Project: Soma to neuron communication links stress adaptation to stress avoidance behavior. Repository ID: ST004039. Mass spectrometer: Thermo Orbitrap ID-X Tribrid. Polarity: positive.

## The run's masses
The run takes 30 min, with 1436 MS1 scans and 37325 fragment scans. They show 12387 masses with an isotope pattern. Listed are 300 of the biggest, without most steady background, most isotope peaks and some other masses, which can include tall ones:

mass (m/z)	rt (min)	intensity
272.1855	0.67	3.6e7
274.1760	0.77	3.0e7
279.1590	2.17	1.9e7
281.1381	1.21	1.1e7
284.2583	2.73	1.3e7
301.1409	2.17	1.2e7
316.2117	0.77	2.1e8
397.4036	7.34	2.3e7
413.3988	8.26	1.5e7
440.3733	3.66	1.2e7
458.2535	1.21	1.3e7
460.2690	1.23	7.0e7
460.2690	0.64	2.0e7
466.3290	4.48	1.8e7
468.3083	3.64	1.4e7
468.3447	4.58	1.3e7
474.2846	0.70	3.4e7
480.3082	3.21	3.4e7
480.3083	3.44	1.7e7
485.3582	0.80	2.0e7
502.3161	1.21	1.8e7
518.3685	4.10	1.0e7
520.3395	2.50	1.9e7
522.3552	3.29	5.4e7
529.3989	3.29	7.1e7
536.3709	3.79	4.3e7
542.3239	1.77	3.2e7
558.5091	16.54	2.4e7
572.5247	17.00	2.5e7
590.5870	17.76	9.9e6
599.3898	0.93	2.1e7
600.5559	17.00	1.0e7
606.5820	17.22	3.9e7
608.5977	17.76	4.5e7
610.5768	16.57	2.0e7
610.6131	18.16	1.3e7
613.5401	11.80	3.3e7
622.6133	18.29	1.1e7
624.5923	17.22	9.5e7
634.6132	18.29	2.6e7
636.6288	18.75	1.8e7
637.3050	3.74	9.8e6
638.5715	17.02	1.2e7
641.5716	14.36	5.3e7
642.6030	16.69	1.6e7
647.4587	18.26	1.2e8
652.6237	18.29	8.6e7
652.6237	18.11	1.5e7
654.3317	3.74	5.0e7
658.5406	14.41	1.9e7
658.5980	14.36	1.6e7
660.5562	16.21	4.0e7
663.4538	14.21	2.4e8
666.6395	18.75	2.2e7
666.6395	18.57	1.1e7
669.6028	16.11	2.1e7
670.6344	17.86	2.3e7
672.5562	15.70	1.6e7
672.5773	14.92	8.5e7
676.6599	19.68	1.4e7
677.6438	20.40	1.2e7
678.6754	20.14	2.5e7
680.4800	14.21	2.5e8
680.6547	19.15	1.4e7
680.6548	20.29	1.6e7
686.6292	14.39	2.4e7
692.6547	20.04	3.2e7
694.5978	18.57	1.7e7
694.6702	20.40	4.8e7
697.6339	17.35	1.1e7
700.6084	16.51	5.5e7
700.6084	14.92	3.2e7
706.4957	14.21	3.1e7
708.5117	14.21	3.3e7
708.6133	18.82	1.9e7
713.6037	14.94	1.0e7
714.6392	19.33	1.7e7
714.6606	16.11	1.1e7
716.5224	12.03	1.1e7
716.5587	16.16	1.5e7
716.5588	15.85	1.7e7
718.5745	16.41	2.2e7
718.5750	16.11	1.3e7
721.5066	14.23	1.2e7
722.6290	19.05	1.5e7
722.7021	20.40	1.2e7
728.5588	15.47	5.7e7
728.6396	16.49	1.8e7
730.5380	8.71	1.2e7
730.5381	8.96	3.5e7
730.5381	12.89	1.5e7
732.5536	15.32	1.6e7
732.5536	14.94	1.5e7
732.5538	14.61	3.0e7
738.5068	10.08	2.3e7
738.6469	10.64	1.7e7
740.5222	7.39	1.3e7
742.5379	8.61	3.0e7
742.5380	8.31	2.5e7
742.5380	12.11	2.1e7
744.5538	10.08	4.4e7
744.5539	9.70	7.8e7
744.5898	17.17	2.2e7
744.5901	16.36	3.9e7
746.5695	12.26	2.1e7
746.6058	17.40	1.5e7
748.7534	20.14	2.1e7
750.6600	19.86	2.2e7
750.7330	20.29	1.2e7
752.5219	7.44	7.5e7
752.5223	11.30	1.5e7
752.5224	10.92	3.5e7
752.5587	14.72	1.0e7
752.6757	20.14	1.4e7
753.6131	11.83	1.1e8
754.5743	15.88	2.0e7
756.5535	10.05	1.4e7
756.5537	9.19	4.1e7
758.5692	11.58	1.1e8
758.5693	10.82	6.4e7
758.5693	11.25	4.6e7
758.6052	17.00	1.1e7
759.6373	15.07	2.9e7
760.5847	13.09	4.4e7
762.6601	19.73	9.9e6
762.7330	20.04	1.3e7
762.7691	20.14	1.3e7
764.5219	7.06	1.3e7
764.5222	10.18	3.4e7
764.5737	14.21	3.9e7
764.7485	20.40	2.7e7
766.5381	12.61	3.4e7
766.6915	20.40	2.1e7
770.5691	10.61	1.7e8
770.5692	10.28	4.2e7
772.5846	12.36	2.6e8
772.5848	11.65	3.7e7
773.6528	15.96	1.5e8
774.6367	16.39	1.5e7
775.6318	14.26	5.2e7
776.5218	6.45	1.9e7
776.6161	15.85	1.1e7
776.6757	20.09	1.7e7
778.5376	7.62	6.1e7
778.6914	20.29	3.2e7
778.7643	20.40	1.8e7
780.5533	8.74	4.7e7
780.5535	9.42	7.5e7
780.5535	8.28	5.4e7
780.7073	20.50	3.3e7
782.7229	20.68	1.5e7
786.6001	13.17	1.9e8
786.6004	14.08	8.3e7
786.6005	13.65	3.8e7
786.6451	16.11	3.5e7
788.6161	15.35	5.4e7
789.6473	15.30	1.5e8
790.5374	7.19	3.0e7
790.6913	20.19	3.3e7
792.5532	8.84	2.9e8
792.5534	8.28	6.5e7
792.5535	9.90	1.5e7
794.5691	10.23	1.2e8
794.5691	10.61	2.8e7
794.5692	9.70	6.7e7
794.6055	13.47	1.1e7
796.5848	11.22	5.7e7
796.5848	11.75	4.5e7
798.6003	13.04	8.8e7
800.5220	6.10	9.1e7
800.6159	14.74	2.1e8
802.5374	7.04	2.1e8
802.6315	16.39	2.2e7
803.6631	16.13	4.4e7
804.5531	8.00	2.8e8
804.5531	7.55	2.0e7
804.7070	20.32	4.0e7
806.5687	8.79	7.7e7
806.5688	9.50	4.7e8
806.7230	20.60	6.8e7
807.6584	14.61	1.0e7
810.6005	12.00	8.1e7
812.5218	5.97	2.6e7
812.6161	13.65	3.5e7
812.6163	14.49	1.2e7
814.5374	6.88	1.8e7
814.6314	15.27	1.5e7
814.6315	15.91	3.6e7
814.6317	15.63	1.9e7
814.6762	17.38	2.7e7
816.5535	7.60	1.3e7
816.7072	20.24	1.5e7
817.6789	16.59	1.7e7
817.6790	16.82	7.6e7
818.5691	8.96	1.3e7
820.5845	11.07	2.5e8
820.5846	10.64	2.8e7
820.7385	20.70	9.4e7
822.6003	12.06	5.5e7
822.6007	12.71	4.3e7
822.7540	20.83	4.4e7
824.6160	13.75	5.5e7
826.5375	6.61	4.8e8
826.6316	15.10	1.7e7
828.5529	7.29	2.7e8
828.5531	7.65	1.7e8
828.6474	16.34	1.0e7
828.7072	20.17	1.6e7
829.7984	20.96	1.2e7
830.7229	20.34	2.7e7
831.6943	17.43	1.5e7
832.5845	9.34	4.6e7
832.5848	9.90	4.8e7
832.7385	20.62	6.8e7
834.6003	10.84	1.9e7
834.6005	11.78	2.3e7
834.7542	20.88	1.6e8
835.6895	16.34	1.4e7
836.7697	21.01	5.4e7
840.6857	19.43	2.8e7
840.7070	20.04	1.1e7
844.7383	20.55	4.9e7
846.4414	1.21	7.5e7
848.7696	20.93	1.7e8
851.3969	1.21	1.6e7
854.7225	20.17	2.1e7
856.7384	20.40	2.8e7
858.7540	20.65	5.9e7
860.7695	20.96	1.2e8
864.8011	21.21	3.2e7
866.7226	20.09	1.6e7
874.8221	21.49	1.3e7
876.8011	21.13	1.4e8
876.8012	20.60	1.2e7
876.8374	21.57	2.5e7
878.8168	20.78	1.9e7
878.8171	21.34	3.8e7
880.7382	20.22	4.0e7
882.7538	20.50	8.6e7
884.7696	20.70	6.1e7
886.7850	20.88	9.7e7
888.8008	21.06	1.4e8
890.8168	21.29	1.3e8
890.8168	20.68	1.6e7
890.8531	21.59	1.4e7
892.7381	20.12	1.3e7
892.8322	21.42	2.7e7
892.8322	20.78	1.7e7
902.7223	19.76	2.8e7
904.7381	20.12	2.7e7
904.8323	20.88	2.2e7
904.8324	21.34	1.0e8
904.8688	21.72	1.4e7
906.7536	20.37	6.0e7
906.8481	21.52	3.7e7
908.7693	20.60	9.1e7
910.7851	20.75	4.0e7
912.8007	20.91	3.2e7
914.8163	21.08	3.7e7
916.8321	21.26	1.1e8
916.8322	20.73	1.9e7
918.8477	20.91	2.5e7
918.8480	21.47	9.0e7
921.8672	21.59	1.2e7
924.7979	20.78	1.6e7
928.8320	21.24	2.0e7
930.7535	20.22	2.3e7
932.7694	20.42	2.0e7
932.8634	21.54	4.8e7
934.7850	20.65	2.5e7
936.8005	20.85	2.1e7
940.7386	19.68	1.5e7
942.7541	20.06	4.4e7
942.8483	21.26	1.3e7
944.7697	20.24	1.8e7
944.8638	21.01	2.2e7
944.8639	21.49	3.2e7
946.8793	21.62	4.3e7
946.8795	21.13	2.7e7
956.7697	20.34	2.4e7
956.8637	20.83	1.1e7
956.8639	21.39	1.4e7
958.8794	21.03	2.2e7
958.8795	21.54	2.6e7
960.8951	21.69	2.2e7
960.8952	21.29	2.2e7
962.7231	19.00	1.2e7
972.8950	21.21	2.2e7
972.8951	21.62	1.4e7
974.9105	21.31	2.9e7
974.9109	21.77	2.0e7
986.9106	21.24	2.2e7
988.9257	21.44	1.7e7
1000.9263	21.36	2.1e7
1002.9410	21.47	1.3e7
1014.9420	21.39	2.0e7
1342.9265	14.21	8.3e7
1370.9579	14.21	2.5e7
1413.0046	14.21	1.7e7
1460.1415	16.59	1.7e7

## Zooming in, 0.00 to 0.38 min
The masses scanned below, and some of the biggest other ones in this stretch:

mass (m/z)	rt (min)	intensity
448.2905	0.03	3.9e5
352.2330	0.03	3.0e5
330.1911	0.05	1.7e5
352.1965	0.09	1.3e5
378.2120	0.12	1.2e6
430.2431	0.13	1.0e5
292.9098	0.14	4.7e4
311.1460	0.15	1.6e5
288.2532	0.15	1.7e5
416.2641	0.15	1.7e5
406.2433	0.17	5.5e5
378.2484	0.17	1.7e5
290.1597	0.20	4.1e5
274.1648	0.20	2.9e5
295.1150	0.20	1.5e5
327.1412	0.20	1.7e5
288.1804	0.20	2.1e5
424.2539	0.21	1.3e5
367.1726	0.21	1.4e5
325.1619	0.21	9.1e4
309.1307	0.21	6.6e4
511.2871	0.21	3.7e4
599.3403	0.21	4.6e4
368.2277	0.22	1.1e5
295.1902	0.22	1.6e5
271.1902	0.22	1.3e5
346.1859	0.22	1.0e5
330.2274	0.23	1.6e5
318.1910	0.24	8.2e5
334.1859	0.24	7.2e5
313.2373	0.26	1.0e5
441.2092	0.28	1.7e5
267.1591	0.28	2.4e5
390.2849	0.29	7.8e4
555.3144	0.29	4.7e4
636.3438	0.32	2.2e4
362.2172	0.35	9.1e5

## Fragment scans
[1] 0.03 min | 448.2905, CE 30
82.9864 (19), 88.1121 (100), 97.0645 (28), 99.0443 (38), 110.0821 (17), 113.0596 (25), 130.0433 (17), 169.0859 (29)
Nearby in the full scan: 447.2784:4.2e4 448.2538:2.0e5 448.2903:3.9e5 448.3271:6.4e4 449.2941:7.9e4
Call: Best ion formula, uncertain: C22H42NO8+.
Peak formulas, by exact mass: 88.1121 C5H14N+; 97.0645 C6H9O+; 99.0443 C5H7O2+; 113.0596 C6H9O2+; 169.0859 C9H13O3+

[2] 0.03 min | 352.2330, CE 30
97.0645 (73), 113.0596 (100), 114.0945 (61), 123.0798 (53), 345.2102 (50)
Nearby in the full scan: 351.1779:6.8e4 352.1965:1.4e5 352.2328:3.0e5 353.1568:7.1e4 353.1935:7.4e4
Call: The ion is C16H34NO7+. Another ion of the same compound would help confirm this.
Peak formulas, by exact mass: 97.0645 C6H9O+; 113.0596 C6H9O2+; 123.0798 C8H11O+

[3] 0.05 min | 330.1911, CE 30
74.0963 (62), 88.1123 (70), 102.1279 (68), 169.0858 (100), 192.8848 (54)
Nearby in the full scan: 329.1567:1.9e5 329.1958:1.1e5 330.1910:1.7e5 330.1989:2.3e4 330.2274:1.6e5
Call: The ion is C16H28NO6+.
Peak formulas, by exact mass: 74.0963 C4H12N+; 88.1123 C5H14N+; 102.1279 C6H16N+; 169.0858 C9H13O3+

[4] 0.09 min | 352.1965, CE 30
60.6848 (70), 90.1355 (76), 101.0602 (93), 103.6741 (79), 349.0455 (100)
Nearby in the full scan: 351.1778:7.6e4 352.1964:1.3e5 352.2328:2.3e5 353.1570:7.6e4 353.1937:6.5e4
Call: The ion is C15H30NO8+. A better scan would help confirm this. Much of the strong signal is not assigned to this ion. The spectrum may be mixed.

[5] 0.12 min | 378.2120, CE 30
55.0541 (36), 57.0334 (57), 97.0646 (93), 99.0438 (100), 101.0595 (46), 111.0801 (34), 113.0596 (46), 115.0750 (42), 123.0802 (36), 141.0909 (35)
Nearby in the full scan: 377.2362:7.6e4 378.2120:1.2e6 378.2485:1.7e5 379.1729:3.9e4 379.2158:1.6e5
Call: Best ion formula, uncertain: C17H32NO8+.
Peak formulas, by exact mass: 55.0541 C4H7+; 57.0334 C3H5O+; 97.0646 C6H9O+; 99.0438 C5H7O2+; 101.0595 C5H9O2+; 111.0801 C7H11O+; 113.0596 C6H9O2+; 115.0750 C6H11O2+; 123.0802 C8H11O+; 141.0909 C8H13O2+

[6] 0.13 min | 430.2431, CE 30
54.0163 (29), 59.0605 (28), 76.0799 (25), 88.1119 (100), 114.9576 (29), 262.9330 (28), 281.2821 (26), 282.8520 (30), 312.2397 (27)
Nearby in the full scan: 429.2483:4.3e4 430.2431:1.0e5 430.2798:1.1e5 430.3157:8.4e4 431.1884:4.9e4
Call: Low-mass fragments fit 88.1119 C5H14N+, 59.0605 C2H7N2+. The spectrum may be mixed.

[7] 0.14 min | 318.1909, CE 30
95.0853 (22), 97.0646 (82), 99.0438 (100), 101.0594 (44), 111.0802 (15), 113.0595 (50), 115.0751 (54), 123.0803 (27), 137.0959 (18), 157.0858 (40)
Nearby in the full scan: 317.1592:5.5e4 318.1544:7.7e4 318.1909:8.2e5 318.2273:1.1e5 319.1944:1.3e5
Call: The ion is C15H28NO6+.
Peak formulas, by exact mass: 95.0853 C7H11+; 97.0646 C6H9O+; 99.0438 C5H7O2+; 101.0594 C5H9O2+; 111.0802 C7H11O+; 113.0595 C6H9O2+; 115.0751 C6H11O2+; 123.0803 C8H11O+; 137.0959 C9H13O+; 157.0858 C8H13O3+

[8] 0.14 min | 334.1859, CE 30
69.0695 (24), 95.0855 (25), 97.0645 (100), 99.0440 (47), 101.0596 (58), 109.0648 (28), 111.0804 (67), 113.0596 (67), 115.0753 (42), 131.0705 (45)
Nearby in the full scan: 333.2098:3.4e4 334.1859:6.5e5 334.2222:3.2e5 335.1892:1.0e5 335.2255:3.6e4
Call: The ion is C15H28NO7+.
Peak formulas, by exact mass: 69.0695 C5H9+; 95.0855 C7H11+; 97.0645 C6H9O+; 99.0440 C5H7O2+; 101.0596 C5H9O2+; 109.0648 C7H9O+; 111.0804 C7H11O+; 113.0596 C6H9O2+; 115.0753 C6H11O2+; 131.0705 C6H11O3+

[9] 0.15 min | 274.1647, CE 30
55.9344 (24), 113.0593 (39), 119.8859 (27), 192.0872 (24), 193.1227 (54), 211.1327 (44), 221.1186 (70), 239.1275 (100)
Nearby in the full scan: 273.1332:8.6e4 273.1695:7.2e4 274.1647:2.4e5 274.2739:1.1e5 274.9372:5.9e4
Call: The ion is C13H24NO5+.
Peak formulas, by exact mass: 113.0593 C6H9O2+; 192.0872 C7H14NO5+ loss of C6H10; 193.1227 C12H17O2+; 211.1327 C12H19O3+ loss of CH5NO2; 239.1275 C13H19O4+ loss of H2O + NH3

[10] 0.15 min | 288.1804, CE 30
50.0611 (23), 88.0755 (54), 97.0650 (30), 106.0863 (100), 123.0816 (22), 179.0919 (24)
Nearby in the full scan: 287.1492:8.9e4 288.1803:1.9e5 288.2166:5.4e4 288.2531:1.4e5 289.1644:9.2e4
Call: The ion is C14H26NO5+.
Peak formulas, by exact mass: 88.0755 C4H10NO+; 97.0650 C6H9O+; 106.0863 C4H12NO2+; 179.0919 C7H15O5+

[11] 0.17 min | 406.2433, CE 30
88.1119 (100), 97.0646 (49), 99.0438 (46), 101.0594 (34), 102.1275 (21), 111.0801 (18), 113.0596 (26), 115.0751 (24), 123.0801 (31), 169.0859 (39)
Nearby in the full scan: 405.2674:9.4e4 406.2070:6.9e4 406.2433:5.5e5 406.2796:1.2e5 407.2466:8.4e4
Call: Best ion formula, uncertain: C19H36NO8+.
Peak formulas, by exact mass: 97.0646 C6H9O+; 99.0438 C5H7O2+; 101.0594 C5H9O2+; 111.0801 C7H11O+; 113.0596 C6H9O2+; 115.0751 C6H11O2+; 123.0801 C8H11O+; 169.0859 C9H13O3+

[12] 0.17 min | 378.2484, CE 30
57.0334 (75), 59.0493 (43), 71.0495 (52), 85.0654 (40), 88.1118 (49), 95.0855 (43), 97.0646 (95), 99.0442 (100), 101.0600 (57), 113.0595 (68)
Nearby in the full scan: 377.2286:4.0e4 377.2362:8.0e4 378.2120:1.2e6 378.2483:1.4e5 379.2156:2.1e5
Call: The ion is C18H36NO7+.
Peak formulas, by exact mass: 57.0334 C3H5O+; 59.0493 C3H7O+; 71.0495 C4H7O+; 85.0654 C5H9O+; 95.0855 C7H11+; 97.0646 C6H9O+; 99.0442 C5H7O2+; 101.0600 C5H9O2+; 113.0595 C6H9O2+

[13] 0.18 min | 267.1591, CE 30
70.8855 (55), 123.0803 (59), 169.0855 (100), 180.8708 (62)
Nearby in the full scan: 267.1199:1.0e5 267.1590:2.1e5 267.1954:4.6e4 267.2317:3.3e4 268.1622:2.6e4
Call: The ion is C15H23O4+.
Peak formulas, by exact mass: 123.0803 C8H11O+; 169.0855 C9H13O3+ loss of C6H10O

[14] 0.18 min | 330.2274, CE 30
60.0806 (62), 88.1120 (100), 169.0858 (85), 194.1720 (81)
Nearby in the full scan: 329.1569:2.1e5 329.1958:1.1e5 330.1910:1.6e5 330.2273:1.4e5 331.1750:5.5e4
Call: The ion is C17H32NO5+.
Peak formulas, by exact mass: 60.0806 C3H10N+; 88.1120 C5H14N+; 169.0858 C9H13O3+

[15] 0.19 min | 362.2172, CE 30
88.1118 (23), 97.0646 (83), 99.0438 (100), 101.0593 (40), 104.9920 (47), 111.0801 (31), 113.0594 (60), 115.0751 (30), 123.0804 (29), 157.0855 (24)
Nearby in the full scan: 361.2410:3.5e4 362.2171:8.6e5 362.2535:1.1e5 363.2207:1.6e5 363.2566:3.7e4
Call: Best ion formula, uncertain: C17H32NO7+.
Peak formulas, by exact mass: 97.0646 C6H9O+; 99.0438 C5H7O2+; 101.0593 C5H9O2+; 111.0801 C7H11O+; 113.0594 C6H9O2+; 115.0751 C6H11O2+; 123.0804 C8H11O+; 157.0855 C8H13O3+

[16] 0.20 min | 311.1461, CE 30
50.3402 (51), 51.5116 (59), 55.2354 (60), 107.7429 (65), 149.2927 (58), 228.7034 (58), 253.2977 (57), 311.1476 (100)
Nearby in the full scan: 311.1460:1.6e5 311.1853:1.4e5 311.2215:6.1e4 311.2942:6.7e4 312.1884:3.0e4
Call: Best ion formula, uncertain: C14H24NaO6+. Another ion of the same compound would help confirm this. Much of the strong signal is not assigned to this ion. The spectrum may be mixed.

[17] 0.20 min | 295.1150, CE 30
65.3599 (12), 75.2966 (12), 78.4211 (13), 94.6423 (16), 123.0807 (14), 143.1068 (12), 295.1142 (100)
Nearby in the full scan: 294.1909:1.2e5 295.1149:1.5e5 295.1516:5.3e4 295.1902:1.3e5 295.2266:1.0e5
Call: The ion is C13H20NaO6+. Another ion of the same compound would help confirm this. The spectrum may be mixed.

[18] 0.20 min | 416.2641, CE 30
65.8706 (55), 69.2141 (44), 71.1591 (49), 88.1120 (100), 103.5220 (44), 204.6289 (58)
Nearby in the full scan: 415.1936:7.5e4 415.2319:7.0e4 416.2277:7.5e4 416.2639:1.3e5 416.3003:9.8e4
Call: Best ion formula, uncertain: C21H38NO7+. A better scan would help confirm this. Much of the strong signal is not assigned to this ion. The spectrum may be mixed.

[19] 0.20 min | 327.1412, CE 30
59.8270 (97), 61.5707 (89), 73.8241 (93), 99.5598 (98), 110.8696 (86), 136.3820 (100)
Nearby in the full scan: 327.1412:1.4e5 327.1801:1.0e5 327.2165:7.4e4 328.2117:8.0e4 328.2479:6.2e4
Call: Best ion formula, uncertain: C14H24NaO7+. Another ion of the same compound would help confirm this. Much of the strong signal is not assigned to this ion. The spectrum may be mixed.

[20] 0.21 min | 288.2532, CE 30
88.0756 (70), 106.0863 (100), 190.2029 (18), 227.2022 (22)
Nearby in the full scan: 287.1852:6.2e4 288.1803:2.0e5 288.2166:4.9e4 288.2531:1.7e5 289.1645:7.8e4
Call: Lauryl diethanolamide, CCCCCCCCCCCC(=O)N(CCO)CCO or a close isomer (C16H33NO3, [M+H]+). Likely class: Fatty Acyls.
Candidates for C16H33NO3 [M+H]+, with the chance of each: Lauryl diethanolamide, CCCCCCCCCCCC(=O)N(CCO)CCO: 16%; other: 84%
Peak formulas, by exact mass: 88.0756 C4H10NO+; 106.0863 C4H12NO2+

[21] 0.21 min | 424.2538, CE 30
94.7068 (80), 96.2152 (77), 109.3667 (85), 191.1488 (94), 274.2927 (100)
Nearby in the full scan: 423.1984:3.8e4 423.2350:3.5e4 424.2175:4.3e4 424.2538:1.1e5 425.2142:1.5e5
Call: Best ion formula, uncertain: C19H38NO9+. Another ion of the same compound would help confirm this. Much of the strong signal is not assigned to this ion.

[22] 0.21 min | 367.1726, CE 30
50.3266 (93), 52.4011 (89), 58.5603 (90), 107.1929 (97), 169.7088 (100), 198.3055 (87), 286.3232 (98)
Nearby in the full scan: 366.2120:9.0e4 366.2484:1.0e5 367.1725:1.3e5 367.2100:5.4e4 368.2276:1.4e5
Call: The ion is C17H28NaO7+. Another ion of the same compound would help confirm this. Much of the strong signal is not assigned to this ion. The spectrum may be mixed.

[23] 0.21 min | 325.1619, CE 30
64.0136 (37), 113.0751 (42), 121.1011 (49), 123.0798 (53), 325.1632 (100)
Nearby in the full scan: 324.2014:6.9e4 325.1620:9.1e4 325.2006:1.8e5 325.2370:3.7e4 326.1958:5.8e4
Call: Best ion formula, uncertain: C15H26NaO6+. Another ion of the same compound would help confirm this. The spectrum may be mixed.
Peak formulas, by exact mass: 121.1011 C9H13+; 123.0798 C8H11O+; 325.1632 C15H26NaO6+ (precursor)

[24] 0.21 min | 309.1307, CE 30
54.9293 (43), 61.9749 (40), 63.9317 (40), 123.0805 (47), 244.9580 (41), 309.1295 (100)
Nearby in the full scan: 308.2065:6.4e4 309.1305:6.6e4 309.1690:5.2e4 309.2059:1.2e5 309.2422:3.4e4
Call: The ion is C14H22NaO6+. Another ion of the same compound would help confirm this. Much of the strong signal is not assigned to this ion. The spectrum may be mixed.

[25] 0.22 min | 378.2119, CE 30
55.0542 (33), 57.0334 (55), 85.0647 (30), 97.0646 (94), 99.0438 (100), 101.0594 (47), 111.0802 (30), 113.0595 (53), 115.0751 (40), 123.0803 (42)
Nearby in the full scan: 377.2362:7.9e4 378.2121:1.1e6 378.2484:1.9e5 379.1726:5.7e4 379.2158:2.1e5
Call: Best ion formula, uncertain: C17H32NO8+. A better scan would help confirm this.
Peak formulas, by exact mass: 55.0542 C4H7+; 57.0334 C3H5O+; 85.0647 C5H9O+; 97.0646 C6H9O+; 99.0438 C5H7O2+; 101.0594 C5H9O2+; 111.0802 C7H11O+; 113.0595 C6H9O2+; 115.0751 C6H11O2+; 123.0803 C8H11O+

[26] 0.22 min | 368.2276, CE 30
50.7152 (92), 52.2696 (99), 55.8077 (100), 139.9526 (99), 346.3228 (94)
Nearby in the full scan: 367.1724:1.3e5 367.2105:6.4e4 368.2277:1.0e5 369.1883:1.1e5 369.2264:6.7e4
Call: Best ion formula, uncertain: C16H34NO8+. Another ion of the same compound would help confirm this. Much of the strong signal is not assigned to this ion.

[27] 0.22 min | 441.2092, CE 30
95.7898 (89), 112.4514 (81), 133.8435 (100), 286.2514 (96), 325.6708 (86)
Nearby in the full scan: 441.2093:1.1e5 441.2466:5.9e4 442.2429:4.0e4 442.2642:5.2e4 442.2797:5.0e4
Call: The ion is C20H34NaO9+. Another ion of the same compound would help confirm this. Much of the strong signal is not assigned to this ion. The spectrum may be mixed.

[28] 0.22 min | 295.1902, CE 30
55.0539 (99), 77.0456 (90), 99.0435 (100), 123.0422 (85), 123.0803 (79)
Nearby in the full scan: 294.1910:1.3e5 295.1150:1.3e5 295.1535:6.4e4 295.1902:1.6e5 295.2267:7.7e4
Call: Best ion formula, uncertain: C17H27O4+. The spectrum may be mixed.
Peak formulas, by exact mass: 55.0539 C4H7+; 99.0435 C5H7O2+; 123.0803 C8H11O+

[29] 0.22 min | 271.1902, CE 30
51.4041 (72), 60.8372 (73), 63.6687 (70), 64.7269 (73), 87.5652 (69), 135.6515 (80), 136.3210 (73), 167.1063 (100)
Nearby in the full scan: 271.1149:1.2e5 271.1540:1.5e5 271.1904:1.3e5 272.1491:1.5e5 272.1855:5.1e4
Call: The ion is C15H27O4+. A better scan would help confirm this. Much of the strong signal is not assigned to this ion. The spectrum may be mixed.

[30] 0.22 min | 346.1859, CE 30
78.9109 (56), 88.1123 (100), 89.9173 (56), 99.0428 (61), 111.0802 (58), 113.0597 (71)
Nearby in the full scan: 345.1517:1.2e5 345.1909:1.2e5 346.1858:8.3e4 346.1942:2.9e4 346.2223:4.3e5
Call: Best ion formula, uncertain: C16H28NO7+. The spectrum may be mixed.
Peak formulas, by exact mass: 111.0802 C7H11O+; 113.0597 C6H9O2+

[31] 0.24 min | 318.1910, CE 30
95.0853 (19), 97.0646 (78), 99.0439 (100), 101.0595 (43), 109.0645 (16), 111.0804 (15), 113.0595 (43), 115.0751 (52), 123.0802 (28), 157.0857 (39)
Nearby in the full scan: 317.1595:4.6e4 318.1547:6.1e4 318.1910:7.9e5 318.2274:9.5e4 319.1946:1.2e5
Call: The ion is C15H28NO6+.
Peak formulas, by exact mass: 95.0853 C7H11+; 97.0646 C6H9O+; 99.0439 C5H7O2+; 101.0595 C5H9O2+; 109.0645 C7H9O+; 111.0804 C7H11O+; 113.0595 C6H9O2+; 115.0751 C6H11O2+; 123.0802 C8H11O+; 157.0857 C8H13O3+

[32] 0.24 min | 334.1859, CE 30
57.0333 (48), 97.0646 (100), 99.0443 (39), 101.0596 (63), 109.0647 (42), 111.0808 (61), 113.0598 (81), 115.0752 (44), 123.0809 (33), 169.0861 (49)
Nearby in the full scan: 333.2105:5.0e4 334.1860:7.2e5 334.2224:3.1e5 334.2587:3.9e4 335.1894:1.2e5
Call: The ion is C15H28NO7+.
Peak formulas, by exact mass: 57.0333 C3H5O+; 97.0646 C6H9O+; 99.0443 C5H7O2+; 101.0596 C5H9O2+; 109.0647 C7H9O+; 111.0808 C7H11O+; 113.0598 C6H9O2+; 115.0752 C6H11O2+; 123.0809 C8H11O+; 169.0861 C9H13O3+

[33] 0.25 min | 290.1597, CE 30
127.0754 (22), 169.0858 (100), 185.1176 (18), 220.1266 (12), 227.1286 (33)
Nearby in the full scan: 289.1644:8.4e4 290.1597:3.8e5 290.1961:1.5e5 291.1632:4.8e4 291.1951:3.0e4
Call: Ion C13H24NO6+, likely [M+NH4]+ of C13H20O6; structure open.
Peak formulas, by exact mass: 127.0754 C7H11O2+; 169.0858 C9H13O3+; 185.1176 C10H17O3+

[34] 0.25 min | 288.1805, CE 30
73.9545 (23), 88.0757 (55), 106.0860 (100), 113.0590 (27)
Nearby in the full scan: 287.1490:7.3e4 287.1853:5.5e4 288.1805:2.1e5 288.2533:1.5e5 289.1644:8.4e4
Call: The ion is C14H26NO5+.
Peak formulas, by exact mass: 88.0757 C4H10NO+; 106.0860 C4H12NO2+; 113.0590 C6H9O2+

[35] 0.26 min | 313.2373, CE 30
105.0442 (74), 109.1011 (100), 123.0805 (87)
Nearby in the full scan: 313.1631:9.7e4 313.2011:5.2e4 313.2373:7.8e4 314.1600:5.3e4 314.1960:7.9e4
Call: The ion is C18H33O4+.
Peak formulas, by exact mass: 109.1011 C8H13+; 123.0805 C8H11O+

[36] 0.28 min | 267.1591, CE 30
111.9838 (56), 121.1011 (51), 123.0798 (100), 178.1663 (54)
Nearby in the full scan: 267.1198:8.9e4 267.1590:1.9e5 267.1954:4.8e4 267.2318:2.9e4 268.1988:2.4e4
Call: The ion is C15H23O4+.
Peak formulas, by exact mass: 121.1011 C9H13+; 123.0798 C8H11O+

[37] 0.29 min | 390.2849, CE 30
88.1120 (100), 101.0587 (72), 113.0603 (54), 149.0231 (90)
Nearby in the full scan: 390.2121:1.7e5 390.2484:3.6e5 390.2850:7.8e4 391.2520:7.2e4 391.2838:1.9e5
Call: The ion is C20H40NO6+.
Peak formulas, by exact mass: 88.1120 C5H14N+; 101.0587 C5H9O2+; 113.0603 C6H9O2+; 149.0231 C8H5O3+

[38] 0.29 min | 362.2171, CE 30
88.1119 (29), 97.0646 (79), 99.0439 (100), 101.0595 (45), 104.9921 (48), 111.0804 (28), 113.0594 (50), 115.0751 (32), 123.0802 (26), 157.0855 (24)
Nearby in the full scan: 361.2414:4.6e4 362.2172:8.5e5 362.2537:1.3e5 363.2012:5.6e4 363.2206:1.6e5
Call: Best ion formula, uncertain: C17H32NO7+.
Peak formulas, by exact mass: 97.0646 C6H9O+; 99.0439 C5H7O2+; 101.0595 C5H9O2+; 111.0804 C7H11O+; 113.0594 C6H9O2+; 115.0751 C6H11O2+; 123.0802 C8H11O+; 157.0855 C8H13O3+

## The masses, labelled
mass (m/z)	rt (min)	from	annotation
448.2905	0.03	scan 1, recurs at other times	tentatively C22H42NO8+ (perhaps background, or a peak's tail)
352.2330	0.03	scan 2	probably C16H34NO7+
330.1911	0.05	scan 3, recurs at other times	C16H28NO6+ (perhaps background, or a peak's tail)
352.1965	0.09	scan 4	probably C15H30NO8+ (the spectrum may be mixed)
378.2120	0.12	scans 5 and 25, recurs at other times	tentatively C17H32NO8+ (perhaps background, or a peak's tail)
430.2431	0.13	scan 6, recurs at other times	not assigned (perhaps background, or a peak's tail)
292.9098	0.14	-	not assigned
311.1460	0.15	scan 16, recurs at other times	tentatively C14H24NaO6+ (the spectrum may be mixed) (perhaps background, or a peak's tail)
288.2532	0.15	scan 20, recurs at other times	Lauryl diethanolamide or an isomer, C16H33NO3 [M+H]+, usually a lab contaminant (perhaps background, or a peak's tail)
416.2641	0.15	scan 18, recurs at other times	tentatively C21H38NO7+ (the spectrum may be mixed) (perhaps background, or a peak's tail)
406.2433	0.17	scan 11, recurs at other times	tentatively C19H36NO8+ (perhaps background, or a peak's tail)
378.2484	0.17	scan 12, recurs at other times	C18H36NO7+ (perhaps background, or a peak's tail)
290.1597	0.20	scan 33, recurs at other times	probably C13H20O6 [M+NH4]+ (perhaps background, or a peak's tail)
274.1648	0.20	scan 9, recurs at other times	C13H24NO5+ (perhaps background, or a peak's tail)
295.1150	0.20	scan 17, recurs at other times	probably C13H20NaO6+ (the spectrum may be mixed) (perhaps background, or a peak's tail)
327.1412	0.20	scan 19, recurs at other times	tentatively C14H24NaO7+ (the spectrum may be mixed) (perhaps background, or a peak's tail)
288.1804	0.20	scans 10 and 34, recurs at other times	C14H26NO5+ (perhaps background, or a peak's tail)
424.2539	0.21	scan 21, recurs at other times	tentatively C19H38NO9+ (the spectrum may be mixed) (perhaps background, or a peak's tail)
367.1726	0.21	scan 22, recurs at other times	probably C17H28NaO7+ (the spectrum may be mixed) (perhaps background, or a peak's tail)
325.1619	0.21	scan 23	tentatively C15H26NaO6+ (the spectrum may be mixed)
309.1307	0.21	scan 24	probably C14H22NaO6+ (the spectrum may be mixed)
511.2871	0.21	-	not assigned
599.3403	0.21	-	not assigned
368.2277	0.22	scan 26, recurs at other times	tentatively C16H34NO8+ (the spectrum may be mixed) (perhaps background, or a peak's tail)
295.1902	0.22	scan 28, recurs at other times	tentatively C17H27O4+ (the spectrum may be mixed) (perhaps background, or a peak's tail)
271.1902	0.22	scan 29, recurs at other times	probably C15H27O4+ (the spectrum may be mixed) (perhaps background, or a peak's tail)
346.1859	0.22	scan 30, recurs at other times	tentatively C16H28NO7+ (the spectrum may be mixed) (perhaps background, or a peak's tail)
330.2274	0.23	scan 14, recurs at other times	C17H32NO5+ (perhaps background, or a peak's tail)
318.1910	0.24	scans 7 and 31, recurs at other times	C15H28NO6+ (perhaps background, or a peak's tail)
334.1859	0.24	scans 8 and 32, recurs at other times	C15H28NO7+ (perhaps background, or a peak's tail)
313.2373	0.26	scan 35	C18H33O4+
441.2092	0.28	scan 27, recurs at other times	probably C20H34NaO9+ (the spectrum may be mixed) (perhaps background, or a peak's tail)
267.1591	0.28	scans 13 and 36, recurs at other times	C15H23O4+ (perhaps background, or a peak's tail)
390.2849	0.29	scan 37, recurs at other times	C20H40NO6+ (perhaps background, or a peak's tail)
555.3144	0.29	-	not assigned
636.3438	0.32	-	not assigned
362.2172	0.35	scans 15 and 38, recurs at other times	tentatively C17H32NO7+ (perhaps background, or a peak's tail)